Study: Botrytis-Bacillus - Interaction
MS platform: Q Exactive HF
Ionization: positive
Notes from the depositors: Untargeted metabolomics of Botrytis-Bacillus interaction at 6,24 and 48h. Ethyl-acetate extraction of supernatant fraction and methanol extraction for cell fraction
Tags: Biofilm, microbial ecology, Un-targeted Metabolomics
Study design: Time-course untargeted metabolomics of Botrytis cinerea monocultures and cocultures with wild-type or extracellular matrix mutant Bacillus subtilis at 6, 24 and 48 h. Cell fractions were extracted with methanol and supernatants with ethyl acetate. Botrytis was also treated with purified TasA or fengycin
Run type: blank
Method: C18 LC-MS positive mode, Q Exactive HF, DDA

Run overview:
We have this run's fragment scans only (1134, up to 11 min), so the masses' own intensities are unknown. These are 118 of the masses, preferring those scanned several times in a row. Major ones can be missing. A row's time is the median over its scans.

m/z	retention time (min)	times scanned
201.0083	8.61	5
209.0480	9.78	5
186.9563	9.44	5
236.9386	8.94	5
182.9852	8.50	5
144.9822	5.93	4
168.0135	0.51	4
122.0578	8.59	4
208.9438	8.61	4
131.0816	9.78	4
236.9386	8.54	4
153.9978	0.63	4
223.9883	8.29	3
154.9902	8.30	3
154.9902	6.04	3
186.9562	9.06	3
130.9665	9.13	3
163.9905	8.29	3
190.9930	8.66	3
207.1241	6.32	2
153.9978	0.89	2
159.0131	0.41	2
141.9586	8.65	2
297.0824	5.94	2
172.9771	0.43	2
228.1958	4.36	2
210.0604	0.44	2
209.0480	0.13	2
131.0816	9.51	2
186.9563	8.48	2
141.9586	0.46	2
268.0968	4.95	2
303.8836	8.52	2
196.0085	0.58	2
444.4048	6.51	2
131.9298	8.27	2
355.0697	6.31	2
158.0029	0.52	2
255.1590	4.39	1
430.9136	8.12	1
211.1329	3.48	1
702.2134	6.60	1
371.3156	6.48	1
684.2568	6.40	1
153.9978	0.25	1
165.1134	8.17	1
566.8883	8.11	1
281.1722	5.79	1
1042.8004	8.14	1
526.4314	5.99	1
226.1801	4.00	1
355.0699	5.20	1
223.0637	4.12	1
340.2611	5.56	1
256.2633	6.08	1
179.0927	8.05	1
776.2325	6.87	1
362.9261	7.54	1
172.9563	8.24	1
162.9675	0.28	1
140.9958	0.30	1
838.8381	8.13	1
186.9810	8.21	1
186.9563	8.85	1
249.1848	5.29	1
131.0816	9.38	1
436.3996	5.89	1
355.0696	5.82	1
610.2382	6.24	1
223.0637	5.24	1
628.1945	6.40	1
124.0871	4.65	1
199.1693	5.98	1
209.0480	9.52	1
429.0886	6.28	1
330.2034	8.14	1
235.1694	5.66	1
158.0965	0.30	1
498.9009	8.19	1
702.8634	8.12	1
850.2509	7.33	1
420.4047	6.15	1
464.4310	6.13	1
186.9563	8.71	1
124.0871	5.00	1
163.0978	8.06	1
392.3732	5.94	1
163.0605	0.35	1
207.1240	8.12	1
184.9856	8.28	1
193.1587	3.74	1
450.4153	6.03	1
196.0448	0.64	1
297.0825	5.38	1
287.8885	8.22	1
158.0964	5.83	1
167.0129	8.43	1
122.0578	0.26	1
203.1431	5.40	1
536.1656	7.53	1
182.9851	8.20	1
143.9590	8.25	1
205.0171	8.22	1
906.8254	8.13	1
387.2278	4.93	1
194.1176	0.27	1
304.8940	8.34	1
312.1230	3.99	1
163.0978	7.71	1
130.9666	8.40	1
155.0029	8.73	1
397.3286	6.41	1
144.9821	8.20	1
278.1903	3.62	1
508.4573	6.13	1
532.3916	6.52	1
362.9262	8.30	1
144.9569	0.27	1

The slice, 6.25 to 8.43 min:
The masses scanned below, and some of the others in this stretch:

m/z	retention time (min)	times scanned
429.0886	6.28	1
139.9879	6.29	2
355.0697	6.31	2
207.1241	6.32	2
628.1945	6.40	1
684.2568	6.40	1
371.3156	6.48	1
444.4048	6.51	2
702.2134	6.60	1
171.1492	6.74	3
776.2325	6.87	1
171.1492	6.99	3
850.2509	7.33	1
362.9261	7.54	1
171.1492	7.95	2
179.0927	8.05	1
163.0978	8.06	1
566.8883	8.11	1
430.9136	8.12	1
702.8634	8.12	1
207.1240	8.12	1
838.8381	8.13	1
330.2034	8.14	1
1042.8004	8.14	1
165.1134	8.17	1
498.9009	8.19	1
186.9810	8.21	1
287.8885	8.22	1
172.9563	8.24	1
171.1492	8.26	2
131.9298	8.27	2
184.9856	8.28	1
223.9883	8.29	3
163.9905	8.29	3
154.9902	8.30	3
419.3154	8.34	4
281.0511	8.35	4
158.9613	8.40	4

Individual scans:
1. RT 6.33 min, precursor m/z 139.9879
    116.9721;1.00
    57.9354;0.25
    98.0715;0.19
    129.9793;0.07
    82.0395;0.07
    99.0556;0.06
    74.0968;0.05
Reads as inorganic or metal-containing ion. This scan alone may not settle the call. (p = 0.78)

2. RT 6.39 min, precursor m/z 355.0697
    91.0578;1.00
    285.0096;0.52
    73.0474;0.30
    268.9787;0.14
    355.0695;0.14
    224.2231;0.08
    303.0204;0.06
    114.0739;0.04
Reads as siloxane background ion. (p = 0.95)

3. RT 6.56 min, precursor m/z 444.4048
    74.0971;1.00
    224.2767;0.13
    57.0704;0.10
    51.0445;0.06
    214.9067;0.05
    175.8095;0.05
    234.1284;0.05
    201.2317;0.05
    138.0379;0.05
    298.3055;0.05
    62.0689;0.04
Composition C26H54NO4+; not identified further. This scan alone may not settle the call. (p = 0.92).
Assigned peaks:
74.0971 C4H12N+
57.0704 C4H9+
Structure candidates for C26H53NO4 [M+H]+, most likely first:
18% (1-hydroxy-3-octadecoxypropan-2-yl) N-butylcarbamate, CCCCCCCCCCCCCCCCCCOCC(CO)OC(=O)NCCCC
82% none of these

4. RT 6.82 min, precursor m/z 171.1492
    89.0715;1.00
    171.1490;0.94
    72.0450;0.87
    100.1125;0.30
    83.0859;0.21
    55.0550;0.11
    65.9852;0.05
Likely formula C9H18N2O ([M+H]+, ion C9H19N2O+). (p = 0.89).
Assigned peaks:
171.1490 C9H19N2O+ (precursor)
100.1125 C6H14N+ (C3H5NO lost)
89.0715 C3H9N2O+ (C6H10 lost)
83.0859 C6H11+ (C3H8N2O lost)
72.0450 C3H6NO+ (C6H13N lost)
55.0550 C4H7+
Structure candidates for C9H18N2O [M+H]+, most likely first:
28% 3-Cyclohexyl-1,1-dimethylurea, CN(C)C(=O)NC1CCCCC1
72% none of these

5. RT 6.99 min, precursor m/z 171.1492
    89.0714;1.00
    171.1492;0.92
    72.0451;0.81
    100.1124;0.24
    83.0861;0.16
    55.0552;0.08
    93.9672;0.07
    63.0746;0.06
Likely formula C9H18N2O ([M+H]+, ion C9H19N2O+). (p = 0.89).
Assigned peaks:
171.1492 C9H19N2O+ (precursor)
100.1124 C6H14N+ (C3H5NO lost)
89.0714 C3H9N2O+ (C6H10 lost)
83.0861 C6H11+ (C3H8N2O lost)
72.0451 C3H6NO+ (C6H13N lost)
55.0552 C4H7+
Structure candidates for C9H18N2O [M+H]+, most likely first:
28% 3-Cyclohexyl-1,1-dimethylurea, CN(C)C(=O)NC1CCCCC1
72% none of these

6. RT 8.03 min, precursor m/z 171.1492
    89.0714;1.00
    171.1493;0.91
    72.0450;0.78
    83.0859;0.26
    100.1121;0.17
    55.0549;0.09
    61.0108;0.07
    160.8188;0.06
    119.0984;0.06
Likely formula C9H18N2O ([M+H]+, ion C9H19N2O+). (p = 0.89).
Assigned peaks:
171.1493 C9H19N2O+ (precursor)
100.1121 C6H14N+ (C3H5NO lost)
89.0714 C3H9N2O+ (C6H10 lost)
83.0859 C6H11+ (C3H8N2O lost)
72.0450 C3H6NO+ (C6H13N lost)
55.0549 C4H7+
Structure candidates for C9H18N2O [M+H]+, most likely first:
28% 3-Cyclohexyl-1,1-dimethylurea, CN(C)C(=O)NC1CCCCC1
72% none of these

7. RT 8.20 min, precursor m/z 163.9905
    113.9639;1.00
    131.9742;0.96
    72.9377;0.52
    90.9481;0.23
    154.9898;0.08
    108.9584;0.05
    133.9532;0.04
Reads as inorganic or metal-containing ion. (p = 0.80)

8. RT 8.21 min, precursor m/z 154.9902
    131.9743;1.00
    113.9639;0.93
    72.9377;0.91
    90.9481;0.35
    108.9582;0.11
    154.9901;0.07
Reads as inorganic or metal-containing ion. (p = 0.80)

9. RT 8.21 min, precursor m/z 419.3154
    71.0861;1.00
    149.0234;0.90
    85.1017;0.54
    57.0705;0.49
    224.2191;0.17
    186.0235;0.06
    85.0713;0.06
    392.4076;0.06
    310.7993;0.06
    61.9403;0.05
Likely formula C26H42O4 ([M+H]+, ion C26H43O4+). (p = 0.97). Class: Benzene and substituted derivatives.
Assigned peaks:
149.0234 C8H5O3+
85.1017 C6H13+
71.0861 C5H11+
57.0705 C4H9+

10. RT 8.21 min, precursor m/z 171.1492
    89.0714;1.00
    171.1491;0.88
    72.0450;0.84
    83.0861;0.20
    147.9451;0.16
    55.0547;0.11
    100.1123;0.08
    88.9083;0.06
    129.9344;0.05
Likely 3-Cyclohexyl-1,1-dimethylurea, CN(C)C(=O)NC1CCCCC1 (C9H18N2O, [M+H]+). (p = 0.71).
Assigned peaks:
171.1491 C9H19N2O+ (precursor)
100.1123 C6H14N+ (*NC1CCCCC1)
89.0714 C3H9N2O+ (C6H10 lost)
83.0861 C6H11+ (*C1CCCCC1)
72.0450 C3H6NO+ (C6H13N lost)
55.0547 C4H7+
Structure candidates for C9H18N2O [M+H]+, most likely first:
71% 3-Cyclohexyl-1,1-dimethylurea, CN(C)C(=O)NC1CCCCC1
29% none of these

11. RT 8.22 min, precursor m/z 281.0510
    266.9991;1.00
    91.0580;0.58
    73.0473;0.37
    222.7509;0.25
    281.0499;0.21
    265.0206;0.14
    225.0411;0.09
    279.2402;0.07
Reads as siloxane background ion. (p = 0.95)

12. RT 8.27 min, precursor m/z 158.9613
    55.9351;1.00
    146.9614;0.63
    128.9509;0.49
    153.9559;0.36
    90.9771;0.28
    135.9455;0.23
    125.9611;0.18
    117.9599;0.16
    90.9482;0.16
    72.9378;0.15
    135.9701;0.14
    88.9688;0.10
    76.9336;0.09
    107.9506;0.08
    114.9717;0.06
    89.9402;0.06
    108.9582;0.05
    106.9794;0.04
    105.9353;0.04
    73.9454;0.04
Reads as salt cluster ion. (p = 0.80)

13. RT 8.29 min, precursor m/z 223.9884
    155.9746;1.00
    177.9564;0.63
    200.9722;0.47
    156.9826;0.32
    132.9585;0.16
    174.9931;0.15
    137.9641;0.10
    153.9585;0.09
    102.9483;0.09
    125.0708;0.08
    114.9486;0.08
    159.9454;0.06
Reads as inorganic or metal-containing ion. (p = 0.80)

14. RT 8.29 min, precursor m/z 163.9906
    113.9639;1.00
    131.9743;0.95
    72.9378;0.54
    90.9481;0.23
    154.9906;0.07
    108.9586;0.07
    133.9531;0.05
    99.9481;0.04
Reads as inorganic or metal-containing ion. (p = 0.80)

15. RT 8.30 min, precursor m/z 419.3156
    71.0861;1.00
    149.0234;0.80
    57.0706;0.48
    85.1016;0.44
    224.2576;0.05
Likely formula C26H42O4 ([M+H]+, ion C26H43O4+). (p = 0.97). Class: Benzene and substituted derivatives.
Assigned peaks:
149.0234 C8H5O3+
85.1016 C6H13+
71.0861 C5H11+
57.0706 C4H9+

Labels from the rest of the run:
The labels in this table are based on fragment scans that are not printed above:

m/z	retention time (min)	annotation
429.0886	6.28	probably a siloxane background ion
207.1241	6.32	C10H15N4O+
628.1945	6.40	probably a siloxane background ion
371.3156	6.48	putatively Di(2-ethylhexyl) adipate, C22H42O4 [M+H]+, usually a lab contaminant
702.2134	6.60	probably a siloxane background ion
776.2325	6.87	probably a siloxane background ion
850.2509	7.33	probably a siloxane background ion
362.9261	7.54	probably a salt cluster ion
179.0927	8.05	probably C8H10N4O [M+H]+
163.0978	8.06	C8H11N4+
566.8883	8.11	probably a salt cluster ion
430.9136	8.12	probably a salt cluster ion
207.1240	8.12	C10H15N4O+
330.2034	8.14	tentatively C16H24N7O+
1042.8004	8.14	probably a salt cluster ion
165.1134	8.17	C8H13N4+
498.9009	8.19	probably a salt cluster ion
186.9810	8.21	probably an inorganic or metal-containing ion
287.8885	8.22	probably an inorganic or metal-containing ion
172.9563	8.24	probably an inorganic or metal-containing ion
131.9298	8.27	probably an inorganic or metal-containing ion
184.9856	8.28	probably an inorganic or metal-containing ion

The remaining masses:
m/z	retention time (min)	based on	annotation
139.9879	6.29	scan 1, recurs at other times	probably an inorganic or metal-containing ion (perhaps background, or a peak's tail)
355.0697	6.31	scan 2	probably a siloxane background ion
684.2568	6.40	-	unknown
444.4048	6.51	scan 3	probably C26H54NO4+
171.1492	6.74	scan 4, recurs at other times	probably C9H18N2O [M+H]+ (perhaps background, or a peak's tail)
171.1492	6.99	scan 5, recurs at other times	probably C9H18N2O [M+H]+ (perhaps background, or a peak's tail)
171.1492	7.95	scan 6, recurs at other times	probably C9H18N2O [M+H]+ (perhaps background, or a peak's tail)
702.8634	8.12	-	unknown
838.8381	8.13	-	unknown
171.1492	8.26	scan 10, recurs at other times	likely 3-Cyclohexyl-1,1-dimethylurea, C9H18N2O [M+H]+ (perhaps background, or a peak's tail)
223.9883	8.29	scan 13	probably an inorganic or metal-containing ion
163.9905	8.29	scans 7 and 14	probably an inorganic or metal-containing ion
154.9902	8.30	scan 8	probably an inorganic or metal-containing ion
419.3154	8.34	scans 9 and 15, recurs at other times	probably C26H42O4 [M+H]+ (perhaps background, or a peak's tail)
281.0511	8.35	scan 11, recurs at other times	probably a siloxane background ion (perhaps background, or a peak's tail)
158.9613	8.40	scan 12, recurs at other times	probably a salt cluster ion (perhaps background, or a peak's tail)